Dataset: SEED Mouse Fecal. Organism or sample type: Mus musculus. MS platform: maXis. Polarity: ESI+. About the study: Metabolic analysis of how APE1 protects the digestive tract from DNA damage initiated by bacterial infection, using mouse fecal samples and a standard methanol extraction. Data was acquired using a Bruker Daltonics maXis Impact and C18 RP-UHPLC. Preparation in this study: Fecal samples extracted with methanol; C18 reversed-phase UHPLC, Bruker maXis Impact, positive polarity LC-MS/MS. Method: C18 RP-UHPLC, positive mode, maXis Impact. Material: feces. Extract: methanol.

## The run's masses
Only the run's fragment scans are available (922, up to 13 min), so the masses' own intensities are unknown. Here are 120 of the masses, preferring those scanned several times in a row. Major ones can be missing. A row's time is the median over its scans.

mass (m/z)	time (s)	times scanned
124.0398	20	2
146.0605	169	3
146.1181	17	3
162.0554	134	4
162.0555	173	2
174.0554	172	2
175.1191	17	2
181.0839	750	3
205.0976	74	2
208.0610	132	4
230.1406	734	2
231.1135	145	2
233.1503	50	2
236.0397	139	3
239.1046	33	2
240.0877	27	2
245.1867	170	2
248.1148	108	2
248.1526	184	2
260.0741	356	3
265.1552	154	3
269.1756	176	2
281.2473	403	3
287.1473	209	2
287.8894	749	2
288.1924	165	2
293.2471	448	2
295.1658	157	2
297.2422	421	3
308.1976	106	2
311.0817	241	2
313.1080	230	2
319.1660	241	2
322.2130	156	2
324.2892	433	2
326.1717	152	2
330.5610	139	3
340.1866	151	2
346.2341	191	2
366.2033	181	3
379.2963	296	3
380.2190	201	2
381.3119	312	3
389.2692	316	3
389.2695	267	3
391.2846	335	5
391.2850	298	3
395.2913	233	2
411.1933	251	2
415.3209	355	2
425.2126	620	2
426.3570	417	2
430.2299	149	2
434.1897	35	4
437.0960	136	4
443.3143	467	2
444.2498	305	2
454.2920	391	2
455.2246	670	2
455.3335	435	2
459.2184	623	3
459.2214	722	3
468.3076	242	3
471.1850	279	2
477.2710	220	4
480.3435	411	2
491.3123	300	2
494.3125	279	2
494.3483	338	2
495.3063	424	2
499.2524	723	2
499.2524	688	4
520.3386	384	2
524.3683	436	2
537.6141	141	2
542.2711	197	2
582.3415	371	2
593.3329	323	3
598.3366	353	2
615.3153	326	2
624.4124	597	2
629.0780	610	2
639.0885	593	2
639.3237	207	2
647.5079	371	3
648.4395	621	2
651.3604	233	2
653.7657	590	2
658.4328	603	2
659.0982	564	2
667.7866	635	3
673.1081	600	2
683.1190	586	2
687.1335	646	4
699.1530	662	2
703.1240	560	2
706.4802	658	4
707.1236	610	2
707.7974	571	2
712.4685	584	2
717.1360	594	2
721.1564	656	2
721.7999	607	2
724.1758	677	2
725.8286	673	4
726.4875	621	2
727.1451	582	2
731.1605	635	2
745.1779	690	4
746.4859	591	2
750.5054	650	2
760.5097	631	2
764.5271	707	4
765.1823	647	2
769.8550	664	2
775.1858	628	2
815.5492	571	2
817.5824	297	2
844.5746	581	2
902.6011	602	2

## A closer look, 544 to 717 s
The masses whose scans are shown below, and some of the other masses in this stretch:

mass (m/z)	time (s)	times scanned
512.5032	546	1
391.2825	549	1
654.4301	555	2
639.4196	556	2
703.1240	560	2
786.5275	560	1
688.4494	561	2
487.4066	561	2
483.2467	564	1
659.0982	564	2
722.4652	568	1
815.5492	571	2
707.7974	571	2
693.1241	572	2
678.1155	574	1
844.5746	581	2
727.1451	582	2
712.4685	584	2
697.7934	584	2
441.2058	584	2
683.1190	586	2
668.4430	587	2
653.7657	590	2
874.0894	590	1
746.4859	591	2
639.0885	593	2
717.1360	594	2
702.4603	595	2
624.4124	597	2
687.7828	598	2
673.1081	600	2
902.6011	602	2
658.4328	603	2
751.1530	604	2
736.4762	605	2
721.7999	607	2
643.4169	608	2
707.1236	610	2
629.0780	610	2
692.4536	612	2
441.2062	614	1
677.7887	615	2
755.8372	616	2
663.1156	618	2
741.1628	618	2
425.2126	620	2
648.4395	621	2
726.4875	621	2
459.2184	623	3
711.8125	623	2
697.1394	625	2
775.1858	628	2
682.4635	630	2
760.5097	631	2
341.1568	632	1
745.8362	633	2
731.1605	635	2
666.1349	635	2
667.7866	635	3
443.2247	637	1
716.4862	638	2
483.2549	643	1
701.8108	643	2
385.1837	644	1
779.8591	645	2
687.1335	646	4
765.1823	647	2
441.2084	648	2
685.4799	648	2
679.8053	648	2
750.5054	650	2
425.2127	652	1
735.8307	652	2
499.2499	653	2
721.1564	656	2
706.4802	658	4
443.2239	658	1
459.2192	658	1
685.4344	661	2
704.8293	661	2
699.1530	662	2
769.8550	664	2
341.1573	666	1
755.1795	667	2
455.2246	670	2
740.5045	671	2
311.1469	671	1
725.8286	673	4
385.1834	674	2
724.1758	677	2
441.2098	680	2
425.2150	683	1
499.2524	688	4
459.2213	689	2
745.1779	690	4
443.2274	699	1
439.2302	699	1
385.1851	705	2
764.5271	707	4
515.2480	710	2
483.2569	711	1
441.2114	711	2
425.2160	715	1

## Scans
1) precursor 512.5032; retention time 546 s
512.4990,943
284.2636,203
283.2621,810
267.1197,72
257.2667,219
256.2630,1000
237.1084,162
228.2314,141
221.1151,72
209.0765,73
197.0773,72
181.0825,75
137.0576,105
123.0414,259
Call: Candidate ion formulas, none certain: C32H66NO3+, score 0.48.

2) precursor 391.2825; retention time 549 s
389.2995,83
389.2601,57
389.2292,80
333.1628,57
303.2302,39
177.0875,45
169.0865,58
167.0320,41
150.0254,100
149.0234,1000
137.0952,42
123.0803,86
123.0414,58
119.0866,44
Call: Ion C24H39O4+, likely [M+H]+ of C24H38O4; structure open. Estimated probability 0.87. Class: Benzene and substituted derivatives.
Assigned peaks:
- 119.0866 C9H11+
- 123.0803 C8H11O+
- 137.0952 C9H13O+
- 149.0234 C8H5O3+
- 169.0865 C9H13O3+

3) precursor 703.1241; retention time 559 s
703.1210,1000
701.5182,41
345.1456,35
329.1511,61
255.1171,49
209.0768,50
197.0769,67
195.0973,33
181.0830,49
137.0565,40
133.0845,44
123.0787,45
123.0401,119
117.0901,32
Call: Candidate ion formulas, none certain: C22H33N4O18P2+, score 0.17.

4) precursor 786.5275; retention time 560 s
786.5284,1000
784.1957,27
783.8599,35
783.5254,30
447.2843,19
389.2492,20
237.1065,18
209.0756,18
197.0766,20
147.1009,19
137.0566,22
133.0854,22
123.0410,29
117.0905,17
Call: Unassigned.

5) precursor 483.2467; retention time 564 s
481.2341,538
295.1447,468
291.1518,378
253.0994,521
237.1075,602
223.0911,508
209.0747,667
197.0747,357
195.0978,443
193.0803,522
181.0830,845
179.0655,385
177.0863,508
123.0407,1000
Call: Not annotated.

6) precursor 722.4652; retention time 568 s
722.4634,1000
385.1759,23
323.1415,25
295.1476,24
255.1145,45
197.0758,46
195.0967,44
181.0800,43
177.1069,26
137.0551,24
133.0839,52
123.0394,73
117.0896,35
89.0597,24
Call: By mass alone: 89.0597 C4H9O2+. Possible markers: 89.0597 (polyethylene glycol unit).

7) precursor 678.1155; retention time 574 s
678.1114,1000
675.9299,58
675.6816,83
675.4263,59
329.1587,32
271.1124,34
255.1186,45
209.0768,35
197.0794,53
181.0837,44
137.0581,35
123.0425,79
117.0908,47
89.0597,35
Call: By mass alone: 89.0597 C4H9O2+. Possible markers: 89.0597 (polyethylene glycol unit).

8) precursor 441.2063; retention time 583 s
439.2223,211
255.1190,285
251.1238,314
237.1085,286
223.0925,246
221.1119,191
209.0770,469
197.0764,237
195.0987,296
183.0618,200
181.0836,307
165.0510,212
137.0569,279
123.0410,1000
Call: Ion C20H34NaO9+, likely [M+Na]+ of C20H34O9; structure open. Estimated probability 0.83.
Assigned peaks:
- 137.0569 C6H10NaO2+
- 181.0836 C8H14NaO3+
- 183.0618 C7H12NaO4+
- 195.0987 C9H16NaO3+
- 209.0770 C9H14NaO4+
- 237.1085 C11H18NaO4+
- 251.1238 C12H20NaO4+
- 255.1190 C11H20NaO5+

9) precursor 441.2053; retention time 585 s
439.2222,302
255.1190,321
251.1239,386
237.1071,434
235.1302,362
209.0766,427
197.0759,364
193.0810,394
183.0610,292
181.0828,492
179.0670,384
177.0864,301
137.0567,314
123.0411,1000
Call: Ion C20H34NaO9+, likely [M+Na]+ of C20H34O9; structure open. This scan alone may not settle the call. Estimated probability 0.81.
Assigned peaks:
- 137.0567 C6H10NaO2+
- 179.0670 C8H12NaO3+
- 181.0828 C8H14NaO3+
- 235.1302 C12H20NaO3+
- 251.1239 C12H20NaO4+
- 255.1190 C11H20NaO5+

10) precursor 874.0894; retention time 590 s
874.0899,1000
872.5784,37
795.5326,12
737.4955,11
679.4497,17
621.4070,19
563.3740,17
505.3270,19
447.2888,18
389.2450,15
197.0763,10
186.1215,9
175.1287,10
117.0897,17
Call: No confident match or formula.

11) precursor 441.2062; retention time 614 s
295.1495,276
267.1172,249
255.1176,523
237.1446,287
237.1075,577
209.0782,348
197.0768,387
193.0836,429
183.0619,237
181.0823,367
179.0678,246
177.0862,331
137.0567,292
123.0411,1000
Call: Best ion formula, uncertain: C20H34NaO9+. This scan alone may not settle the call. Estimated probability 0.79.
Assigned peaks:
- 137.0567 C6H10NaO2+
- 179.0678 C8H12NaO3+
- 181.0823 C8H14NaO3+
- 183.0619 C7H12NaO4+
- 193.0836 C9H14NaO3+
- 209.0782 C9H14NaO4+
- 237.1446 C12H22NaO3+

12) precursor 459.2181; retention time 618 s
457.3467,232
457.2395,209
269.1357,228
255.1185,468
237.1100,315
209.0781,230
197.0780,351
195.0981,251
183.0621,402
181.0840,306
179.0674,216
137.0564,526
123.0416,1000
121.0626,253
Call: Best ion formula, uncertain: C20H36NaO10+. This ion alone may not settle the call. Estimated probability 0.71.
Assigned peaks:
- 121.0626 C6H10NaO+
- 137.0564 C6H10NaO2+
- 179.0674 C8H12NaO3+
- 181.0840 C8H14NaO3+
- 183.0621 C7H12NaO4+
- 195.0981 C9H16NaO3+
- 197.0780 C8H14NaO4+
- 209.0781 C9H14NaO4+
- 237.1100 C11H18NaO4+
- 269.1357 C12H22NaO5+

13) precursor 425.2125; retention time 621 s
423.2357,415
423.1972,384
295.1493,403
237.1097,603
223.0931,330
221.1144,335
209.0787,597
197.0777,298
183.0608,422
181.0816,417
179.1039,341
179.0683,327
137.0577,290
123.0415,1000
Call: Ion C20H34NaO8+, likely [M+Na]+ of C20H34O8; structure open. This scan alone may not settle the call. Estimated probability 0.84.
Assigned peaks:
- 137.0577 C6H10NaO2+
- 179.0683 C8H12NaO3+
- 179.1039 C9H16NaO2+
- 197.0777 C8H14NaO4+
- 209.0787 C9H14NaO4+
- 221.1144 C11H18NaO3+
- 223.0931 C10H16NaO4+
- 237.1097 C11H18NaO4+

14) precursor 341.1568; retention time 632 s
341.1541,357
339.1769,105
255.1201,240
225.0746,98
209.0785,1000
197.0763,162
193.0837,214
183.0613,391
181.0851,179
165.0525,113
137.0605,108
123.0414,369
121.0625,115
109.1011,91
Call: Best ion formula, uncertain: C15H26NaO7+. This spectrum alone may not be enough to confirm it. Estimated probability 0.68.
Assigned peaks:
- 109.1011 C8H13+
- 121.0625 C6H10NaO+
- 137.0605 C8H9O2+
- 165.0525 C7H10NaO3+
- 193.0837 C9H14NaO3+
- 209.0785 C9H14NaO4+
- 225.0746 C9H14NaO5+
- 255.1201 C11H20NaO5+
- 341.1541 C15H26NaO7+ precursor

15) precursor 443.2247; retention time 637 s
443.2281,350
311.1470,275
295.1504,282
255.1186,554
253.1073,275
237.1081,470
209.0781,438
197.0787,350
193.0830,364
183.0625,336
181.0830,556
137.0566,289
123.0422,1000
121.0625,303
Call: Best ion formula, uncertain: C20H36NaO9+. This ion alone may not settle the call. Estimated probability 0.72.
Assigned peaks:
- 121.0625 C6H10NaO+
- 137.0566 C6H10NaO2+
- 181.0830 C8H14NaO3+
- 183.0625 C7H12NaO4+
- 193.0830 C9H14NaO3+
- 197.0787 C8H14NaO4+
- 209.0781 C9H14NaO4+
- 237.1081 C11H18NaO4+
- 253.1073 C11H18NaO5+
- 255.1186 C11H20NaO5+
- 295.1504 C14H24NaO5+
- 311.1470 C14H24NaO6+
- 443.2281 C20H36NaO9+ precursor

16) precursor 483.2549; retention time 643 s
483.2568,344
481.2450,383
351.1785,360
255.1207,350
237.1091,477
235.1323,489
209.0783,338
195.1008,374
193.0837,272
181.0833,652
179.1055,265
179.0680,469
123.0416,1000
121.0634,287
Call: Best ion formula, uncertain: C23H40NaO9+. This scan alone may not settle the call. Estimated probability 0.68.
Assigned peaks:
- 121.0634 C6H10NaO+
- 179.0680 C8H12NaO3+
- 181.0833 C8H14NaO3+
- 193.0837 C9H14NaO3+
- 209.0783 C9H14NaO4+
- 237.1091 C11H18NaO4+
- 255.1207 C11H20NaO5+
- 351.1785 C17H28NaO6+
- 483.2568 C23H40NaO9+ precursor

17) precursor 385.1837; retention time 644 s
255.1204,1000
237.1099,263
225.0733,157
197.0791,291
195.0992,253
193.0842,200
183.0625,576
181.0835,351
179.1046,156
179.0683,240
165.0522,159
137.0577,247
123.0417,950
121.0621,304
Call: Best ion formula, uncertain: C17H30NaO8+. Estimated probability 0.60.
Assigned peaks:
- 121.0621 C6H10NaO+
- 137.0577 C6H10NaO2+
- 165.0522 C7H10NaO3+
- 179.0683 C8H12NaO3+
- 179.1046 C9H16NaO2+
- 181.0835 C8H14NaO3+
- 183.0625 C7H12NaO4+
- 193.0842 C9H14NaO3+
- 195.0992 C9H16NaO3+
- 197.0791 C8H14NaO4+
- 225.0733 C9H14NaO5+
- 237.1099 C11H18NaO4+
- 255.1204 C11H20NaO5+

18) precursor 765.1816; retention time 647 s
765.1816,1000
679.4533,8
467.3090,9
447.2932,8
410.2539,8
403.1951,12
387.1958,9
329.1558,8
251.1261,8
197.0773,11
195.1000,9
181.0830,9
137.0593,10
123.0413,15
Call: Best ion formula, uncertain: C32H38NaO20+. This scan alone may not settle the call.

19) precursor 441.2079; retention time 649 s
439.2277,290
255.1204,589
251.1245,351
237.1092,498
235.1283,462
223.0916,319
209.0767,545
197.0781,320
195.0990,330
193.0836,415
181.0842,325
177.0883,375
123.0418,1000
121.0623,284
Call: Best ion formula, uncertain: C20H34NaO9+. This scan alone may not settle the call. Estimated probability 0.67.
Assigned peaks:
- 121.0623 C6H10NaO+
- 177.0883 C9H14NaO2+
- 181.0842 C8H14NaO3+
- 193.0836 C9H14NaO3+
- 195.0990 C9H16NaO3+
- 197.0781 C8H14NaO4+
- 237.1092 C11H18NaO4+
- 251.1245 C12H20NaO4+
- 255.1204 C11H20NaO5+

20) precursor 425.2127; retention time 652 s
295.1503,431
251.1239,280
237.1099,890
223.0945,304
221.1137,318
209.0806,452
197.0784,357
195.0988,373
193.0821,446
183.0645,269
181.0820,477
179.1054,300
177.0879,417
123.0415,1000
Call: Best ion formula, uncertain: C20H34NaO8+. This scan alone may not settle the call. Estimated probability 0.64.
Assigned peaks:
- 177.0879 C9H14NaO2+
- 193.0821 C9H14NaO3+
- 195.0988 C9H16NaO3+
- 197.0784 C8H14NaO4+
- 221.1137 C11H18NaO3+
- 223.0945 C10H16NaO4+
- 237.1099 C11H18NaO4+
- 251.1239 C12H20NaO4+
- 295.1503 C14H24NaO5+

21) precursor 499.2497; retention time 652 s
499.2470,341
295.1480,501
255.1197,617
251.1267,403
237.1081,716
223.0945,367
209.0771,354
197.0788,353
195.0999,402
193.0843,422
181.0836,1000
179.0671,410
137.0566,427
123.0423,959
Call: Best ion formula, uncertain: C23H40NaO10+. This scan alone may not settle the call. Estimated probability 0.73.
Assigned peaks:
- 137.0566 C6H10NaO2+
- 179.0671 C8H12NaO3+
- 181.0836 C8H14NaO3+
- 193.0843 C9H14NaO3+
- 195.0999 C9H16NaO3+
- 197.0788 C8H14NaO4+
- 209.0771 C9H14NaO4+
- 223.0945 C10H16NaO4+
- 237.1081 C11H18NaO4+
- 499.2470 C23H40NaO10+ precursor

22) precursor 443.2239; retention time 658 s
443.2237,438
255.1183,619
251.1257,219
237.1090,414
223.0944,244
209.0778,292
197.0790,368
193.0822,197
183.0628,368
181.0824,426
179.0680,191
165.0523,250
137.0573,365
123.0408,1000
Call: Best ion formula, uncertain: C20H36NaO9+. This scan alone may not settle the call. Estimated probability 0.72.
Assigned peaks:
- 137.0573 C6H10NaO2+
- 165.0523 C7H10NaO3+
- 179.0680 C8H12NaO3+
- 181.0824 C8H14NaO3+
- 183.0628 C7H12NaO4+
- 193.0822 C9H14NaO3+
- 197.0790 C8H14NaO4+
- 209.0778 C9H14NaO4+
- 223.0944 C10H16NaO4+
- 237.1090 C11H18NaO4+
- 251.1257 C12H20NaO4+
- 443.2237 C20H36NaO9+ precursor

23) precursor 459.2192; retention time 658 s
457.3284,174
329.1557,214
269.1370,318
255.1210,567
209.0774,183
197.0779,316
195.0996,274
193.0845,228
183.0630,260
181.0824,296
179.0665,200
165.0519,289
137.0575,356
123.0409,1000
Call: Best ion formula, uncertain: C20H36NaO10+. This ion alone may not settle the call. Estimated probability 0.76.
Assigned peaks:
- 137.0575 C6H10NaO2+
- 165.0519 C7H10NaO3+
- 181.0824 C8H14NaO3+
- 183.0630 C7H12NaO4+
- 193.0845 C9H14NaO3+
- 195.0996 C9H16NaO3+
- 197.0779 C8H14NaO4+
- 209.0774 C9H14NaO4+
- 329.1557 C14H26NaO7+

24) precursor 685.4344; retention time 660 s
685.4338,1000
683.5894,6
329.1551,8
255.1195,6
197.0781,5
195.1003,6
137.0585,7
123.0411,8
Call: The ion is C42H63NaO4P+. This ion alone may not settle the call.

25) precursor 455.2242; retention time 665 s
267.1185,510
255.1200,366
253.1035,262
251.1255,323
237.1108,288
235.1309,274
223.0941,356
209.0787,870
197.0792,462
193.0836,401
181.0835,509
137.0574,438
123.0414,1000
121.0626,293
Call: Ion C21H36NaO9+, likely [M+Na]+ of C21H36O9; structure open. This scan alone may not settle the call. Estimated probability 0.72.
Assigned peaks:
- 121.0626 C6H10NaO+
- 137.0574 C6H10NaO2+
- 181.0835 C8H14NaO3+
- 193.0836 C9H14NaO3+
- 197.0792 C8H14NaO4+
- 209.0787 C9H14NaO4+
- 223.0941 C10H16NaO4+
- 235.1309 C12H20NaO3+
- 251.1255 C12H20NaO4+
- 253.1035 C11H18NaO5+
- 255.1200 C11H20NaO5+
- 267.1185 C12H20NaO5+

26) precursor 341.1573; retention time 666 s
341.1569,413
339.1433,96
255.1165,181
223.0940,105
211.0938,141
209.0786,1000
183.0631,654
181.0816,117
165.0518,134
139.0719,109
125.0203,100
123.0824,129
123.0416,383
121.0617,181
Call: Best ion formula, uncertain: C15H26NaO7+. This spectrum alone may not be enough to confirm it. Estimated probability 0.60.
Assigned peaks:
- 121.0617 C6H10NaO+
- 125.0203 C4H6NaO3+
- 139.0719 C6H12NaO2+
- 165.0518 C7H10NaO3+
- 183.0631 C7H12NaO4+
- 209.0786 C9H14NaO4+
- 211.0938 C9H16NaO4+
- 223.0940 C10H16NaO4+
- 341.1569 C15H26NaO7+ precursor

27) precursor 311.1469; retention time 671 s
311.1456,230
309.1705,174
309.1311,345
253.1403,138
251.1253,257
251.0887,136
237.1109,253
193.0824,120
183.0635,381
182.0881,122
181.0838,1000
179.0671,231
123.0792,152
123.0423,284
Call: Best ion formula, uncertain: C14H24NaO6+. This spectrum alone may not be enough to confirm it. Estimated probability 0.56.
Assigned peaks:
- 179.0671 C8H12NaO3+
- 181.0838 C8H14NaO3+
- 183.0635 C7H12NaO4+
- 193.0824 C9H14NaO3+
- 251.0887 C11H16NaO5+
- 251.1253 C12H20NaO4+
- 253.1403 C12H22NaO4+
- 311.1456 C14H24NaO6+ precursor

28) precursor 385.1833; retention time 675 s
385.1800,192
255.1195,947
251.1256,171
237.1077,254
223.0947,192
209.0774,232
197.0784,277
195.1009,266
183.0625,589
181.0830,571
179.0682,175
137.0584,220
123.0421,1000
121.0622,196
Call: Best ion formula, uncertain: C17H30NaO8+. Estimated probability 0.60.
Assigned peaks:
- 121.0622 C6H10NaO+
- 137.0584 C6H10NaO2+
- 179.0682 C8H12NaO3+
- 181.0830 C8H14NaO3+
- 183.0625 C7H12NaO4+
- 197.0784 C8H14NaO4+
- 209.0774 C9H14NaO4+
- 223.0947 C10H16NaO4+
- 251.1256 C12H20NaO4+
- 255.1195 C11H20NaO5+
- 385.1800 C17H30NaO8+ precursor

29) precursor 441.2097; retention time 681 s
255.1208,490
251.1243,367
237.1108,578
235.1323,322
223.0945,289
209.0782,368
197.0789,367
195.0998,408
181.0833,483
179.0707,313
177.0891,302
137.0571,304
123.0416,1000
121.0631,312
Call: Ion C20H34NaO9+, likely [M+Na]+ of C20H34O9; structure open. This scan alone may not settle the call. Estimated probability 0.81.
Assigned peaks:
- 121.0631 C6H10NaO+
- 137.0571 C6H10NaO2+
- 177.0891 C9H14NaO2+
- 179.0707 C10H11O3+
- 181.0833 C8H14NaO3+
- 195.0998 C9H16NaO3+
- 197.0789 C8H14NaO4+
- 209.0782 C9H14NaO4+
- 223.0945 C10H16NaO4+
- 251.1243 C12H20NaO4+
- 255.1208 C11H20NaO5+

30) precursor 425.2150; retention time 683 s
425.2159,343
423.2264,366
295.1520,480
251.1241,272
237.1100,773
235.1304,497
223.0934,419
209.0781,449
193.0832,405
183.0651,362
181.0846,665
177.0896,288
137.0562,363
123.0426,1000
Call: Ion C20H34NaO8+, likely [M+Na]+ of C20H34O8; structure open. This scan alone may not settle the call. Estimated probability 0.75.
Assigned peaks:
- 137.0562 C6H10NaO2+
- 177.0896 C9H14NaO2+
- 181.0846 C8H14NaO3+
- 183.0651 C9H11O4+
- 193.0832 C9H14NaO3+
- 209.0781 C9H14NaO4+
- 223.0934 C10H16NaO4+
- 235.1304 C12H20NaO3+
- 237.1100 C11H18NaO4+
- 251.1241 C12H20NaO4+
- 425.2159 C20H34NaO8+ precursor

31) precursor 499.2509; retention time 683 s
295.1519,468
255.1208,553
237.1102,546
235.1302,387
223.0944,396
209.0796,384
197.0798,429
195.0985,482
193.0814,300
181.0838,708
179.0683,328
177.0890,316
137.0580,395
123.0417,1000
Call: Best ion formula, uncertain: C23H40NaO10+. This scan alone may not settle the call. Estimated probability 0.70.
Assigned peaks:
- 137.0580 C6H10NaO2+
- 177.0890 C9H14NaO2+
- 179.0683 C8H12NaO3+
- 181.0838 C8H14NaO3+
- 195.0985 C9H16NaO3+
- 223.0944 C10H16NaO4+
- 235.1302 C12H20NaO3+
- 237.1102 C11H18NaO4+
- 255.1208 C11H20NaO5+

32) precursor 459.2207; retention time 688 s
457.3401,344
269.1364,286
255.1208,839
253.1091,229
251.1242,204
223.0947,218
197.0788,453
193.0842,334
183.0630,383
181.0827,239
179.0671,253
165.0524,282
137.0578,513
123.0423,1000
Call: Best ion formula, uncertain: C20H36NaO10+. This ion alone may not settle the call. Estimated probability 0.50.
Assigned peaks:
- 137.0578 C6H10NaO2+
- 165.0524 C7H10NaO3+
- 179.0671 C8H12NaO3+
- 181.0827 C8H14NaO3+
- 183.0630 C7H12NaO4+
- 193.0842 C9H14NaO3+
- 197.0788 C8H14NaO4+
- 223.0947 C10H16NaO4+
- 251.1242 C12H20NaO4+
- 255.1208 C11H20NaO5+
- 269.1364 C12H22NaO5+

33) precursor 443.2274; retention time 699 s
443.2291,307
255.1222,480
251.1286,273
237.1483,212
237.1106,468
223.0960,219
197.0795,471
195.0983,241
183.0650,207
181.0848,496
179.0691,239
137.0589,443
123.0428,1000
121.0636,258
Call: Best ion formula, uncertain: C20H36NaO9+. This scan alone may not settle the call. Estimated probability 0.55.
Assigned peaks:
- 195.0983 C9H16NaO3+
- 443.2291 C20H36NaO9+ precursor

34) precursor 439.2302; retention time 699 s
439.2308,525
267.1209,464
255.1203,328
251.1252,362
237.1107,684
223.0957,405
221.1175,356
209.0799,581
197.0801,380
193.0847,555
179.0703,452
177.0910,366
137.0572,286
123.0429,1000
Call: Candidate ion formulas, none certain: C21H36NaO8+, score 0.17.

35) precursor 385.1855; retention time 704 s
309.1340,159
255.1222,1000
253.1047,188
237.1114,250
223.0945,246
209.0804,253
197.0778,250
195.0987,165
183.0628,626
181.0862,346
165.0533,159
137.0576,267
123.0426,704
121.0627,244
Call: Reads as calcium adduct ion (CaC17H33N2O3S+). Estimated probability 0.59.

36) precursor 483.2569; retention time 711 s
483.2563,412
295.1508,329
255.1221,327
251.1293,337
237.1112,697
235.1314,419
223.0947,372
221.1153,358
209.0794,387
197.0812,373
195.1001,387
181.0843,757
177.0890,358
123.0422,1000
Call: Best ion formula, uncertain: C23H40NaO9+. This scan alone may not settle the call. Estimated probability 0.55.
Assigned peaks:
- 177.0890 C9H14NaO2+
- 181.0843 C8H14NaO3+
- 195.1001 C9H16NaO3+
- 197.0812 C10H13O4+
- 221.1153 C11H18NaO3+
- 223.0947 C10H16NaO4+
- 251.1293 C14H19O4+
- 295.1508 C14H24NaO5+
- 483.2563 C23H40NaO9+ precursor

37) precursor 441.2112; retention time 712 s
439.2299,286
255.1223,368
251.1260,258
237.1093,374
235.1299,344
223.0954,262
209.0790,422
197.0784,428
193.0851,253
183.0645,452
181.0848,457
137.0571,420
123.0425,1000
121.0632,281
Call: Best ion formula, uncertain: C20H34NaO9+. This scan alone may not settle the call. Estimated probability 0.67.
Assigned peaks:
- 121.0632 C6H10NaO+
- 137.0571 C6H10NaO2+
- 197.0784 C8H14NaO4+
- 209.0790 C9H14NaO4+
- 235.1299 C12H20NaO3+
- 237.1093 C11H18NaO4+

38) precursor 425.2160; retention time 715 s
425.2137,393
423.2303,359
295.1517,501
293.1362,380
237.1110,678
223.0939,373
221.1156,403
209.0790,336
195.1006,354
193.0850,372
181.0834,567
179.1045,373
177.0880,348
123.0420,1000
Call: Ion C20H34NaO8+, likely [M+Na]+ of C20H34O8; structure open. Estimated probability 0.88.
Assigned peaks:
- 177.0880 C9H14NaO2+
- 179.1045 C9H16NaO2+
- 181.0834 C8H14NaO3+
- 209.0790 C9H14NaO4+
- 223.0939 C10H16NaO4+
- 293.1362 C14H22NaO5+
- 295.1517 C14H24NaO5+
- 425.2137 C20H34NaO8+ precursor

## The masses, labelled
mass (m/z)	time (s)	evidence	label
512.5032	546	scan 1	no label
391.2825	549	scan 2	probably C24H38O4 [M+H]+
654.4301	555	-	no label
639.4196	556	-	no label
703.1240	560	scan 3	no label
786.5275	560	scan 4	no label
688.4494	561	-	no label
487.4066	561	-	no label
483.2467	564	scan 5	no label
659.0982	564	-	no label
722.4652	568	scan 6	no label
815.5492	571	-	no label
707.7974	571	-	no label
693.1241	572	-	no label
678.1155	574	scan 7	no label
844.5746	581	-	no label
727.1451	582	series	probably a PEG-type polymer or detergent, one of a series with steps of C2H4O
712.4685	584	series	probably a PEG-type polymer or detergent, one of a series with steps of C2H4O
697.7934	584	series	probably a PEG-type polymer or detergent, one of a series with steps of C2H4O
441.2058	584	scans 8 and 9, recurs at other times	probably C20H34O9 [M+Na]+ (perhaps background, or a peak's tail)
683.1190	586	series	probably a PEG-type polymer or detergent, one of a series with steps of C2H4O
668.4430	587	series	probably a PEG-type polymer or detergent, one of a series with steps of C2H4O
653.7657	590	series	probably a PEG-type polymer or detergent, one of a series with steps of C2H4O
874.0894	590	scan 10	no label
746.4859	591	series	probably a PEG-type polymer or detergent, one of a series with steps of C2H4O
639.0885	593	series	probably a PEG-type polymer or detergent, one of a series with steps of C2H4O
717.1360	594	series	probably a PEG-type polymer or detergent, one of a series with steps of C2H4O
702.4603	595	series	probably a PEG-type polymer or detergent, one of a series with steps of C2H4O
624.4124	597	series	probably a PEG-type polymer or detergent, one of a series with steps of C2H4O
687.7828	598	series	probably a PEG-type polymer or detergent, one of a series with steps of C2H4O
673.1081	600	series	probably a PEG-type polymer or detergent, one of a series with steps of C2H4O
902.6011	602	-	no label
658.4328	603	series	probably a PEG-type polymer or detergent, one of a series with steps of C2H4O
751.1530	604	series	probably a PEG-type polymer or detergent, one of a series with steps of C2H4O
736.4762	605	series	probably a PEG-type polymer or detergent, one of a series with steps of C2H4O
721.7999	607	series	probably a PEG-type polymer or detergent, one of a series with steps of C2H4O
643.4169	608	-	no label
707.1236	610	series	probably a PEG-type polymer or detergent, one of a series with steps of C2H4O
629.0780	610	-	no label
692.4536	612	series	probably a PEG-type polymer or detergent, one of a series with steps of C2H4O
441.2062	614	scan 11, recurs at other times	tentatively C20H34NaO9+ (perhaps background, or a peak's tail)
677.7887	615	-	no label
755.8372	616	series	probably a PEG-type polymer or detergent, one of a series with steps of C2H4O
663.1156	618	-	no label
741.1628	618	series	probably a PEG-type polymer or detergent, one of a series with steps of C2H4O
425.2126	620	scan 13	probably C20H34O8 [M+Na]+
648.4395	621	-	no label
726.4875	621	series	probably a PEG-type polymer or detergent, one of a series with steps of C2H4O
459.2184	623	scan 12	tentatively C20H36NaO10+
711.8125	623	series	probably a PEG-type polymer or detergent, one of a series with steps of C2H4O
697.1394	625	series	probably a PEG-type polymer or detergent, one of a series with steps of C2H4O
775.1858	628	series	probably a PEG-type polymer or detergent, one of a series with steps of C2H4O
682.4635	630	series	probably a PEG-type polymer or detergent, one of a series with steps of C2H4O
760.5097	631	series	probably a PEG-type polymer or detergent, one of a series with steps of C2H4O
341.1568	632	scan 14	tentatively C15H26NaO7+
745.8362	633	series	probably a PEG-type polymer or detergent, one of a series with steps of C2H4O
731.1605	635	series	probably a PEG-type polymer or detergent, one of a series with steps of C2H4O
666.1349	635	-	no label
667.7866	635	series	probably a PEG-type polymer or detergent, one of a series with steps of C2H4O
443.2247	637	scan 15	tentatively C20H36NaO9+
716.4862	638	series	probably a PEG-type polymer or detergent, one of a series with steps of C2H4O
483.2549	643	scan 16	tentatively C23H40NaO9+
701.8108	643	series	probably a PEG-type polymer or detergent, one of a series with steps of C2H4O
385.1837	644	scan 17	tentatively C17H30NaO8+
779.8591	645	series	probably a PEG-type polymer or detergent, one of a series with steps of C2H4O
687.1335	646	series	probably a PEG-type polymer or detergent, one of a series with steps of C2H4O
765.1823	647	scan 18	tentatively C32H38NaO20+, in a PEG-type series, so probably a contaminant
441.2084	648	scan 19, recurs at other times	tentatively C20H34NaO9+ (perhaps background, or a peak's tail)
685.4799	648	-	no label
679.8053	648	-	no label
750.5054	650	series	probably a PEG-type polymer or detergent, one of a series with steps of C2H4O
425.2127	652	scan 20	tentatively C20H34NaO8+
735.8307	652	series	probably a PEG-type polymer or detergent, one of a series with steps of C2H4O
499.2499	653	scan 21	tentatively C23H40NaO10+
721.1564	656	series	probably a PEG-type polymer or detergent, one of a series with steps of C2H4O
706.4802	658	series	probably a PEG-type polymer or detergent, one of a series with steps of C2H4O
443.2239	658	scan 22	tentatively C20H36NaO9+
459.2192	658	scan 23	tentatively C20H36NaO10+
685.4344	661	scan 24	probably C42H63NaO4P+
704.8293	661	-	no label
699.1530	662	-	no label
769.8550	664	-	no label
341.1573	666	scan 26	tentatively C15H26NaO7+
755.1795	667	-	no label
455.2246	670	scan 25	probably C21H36O9 [M+Na]+
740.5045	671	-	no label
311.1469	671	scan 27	tentatively C14H24NaO6+
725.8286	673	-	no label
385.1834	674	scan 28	tentatively C17H30NaO8+
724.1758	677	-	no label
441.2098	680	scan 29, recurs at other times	probably C20H34O9 [M+Na]+ (perhaps background, or a peak's tail)
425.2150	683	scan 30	probably C20H34O8 [M+Na]+
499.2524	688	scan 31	tentatively C23H40NaO10+
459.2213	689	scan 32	tentatively C20H36NaO10+
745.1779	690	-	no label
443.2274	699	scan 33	tentatively C20H36NaO9+
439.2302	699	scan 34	no label
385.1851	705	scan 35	probably a calcium adduct ion
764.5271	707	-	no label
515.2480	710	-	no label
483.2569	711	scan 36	tentatively C23H40NaO9+
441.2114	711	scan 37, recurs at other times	tentatively C20H34NaO9+ (perhaps background, or a peak's tail)
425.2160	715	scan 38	probably C20H34O8 [M+Na]+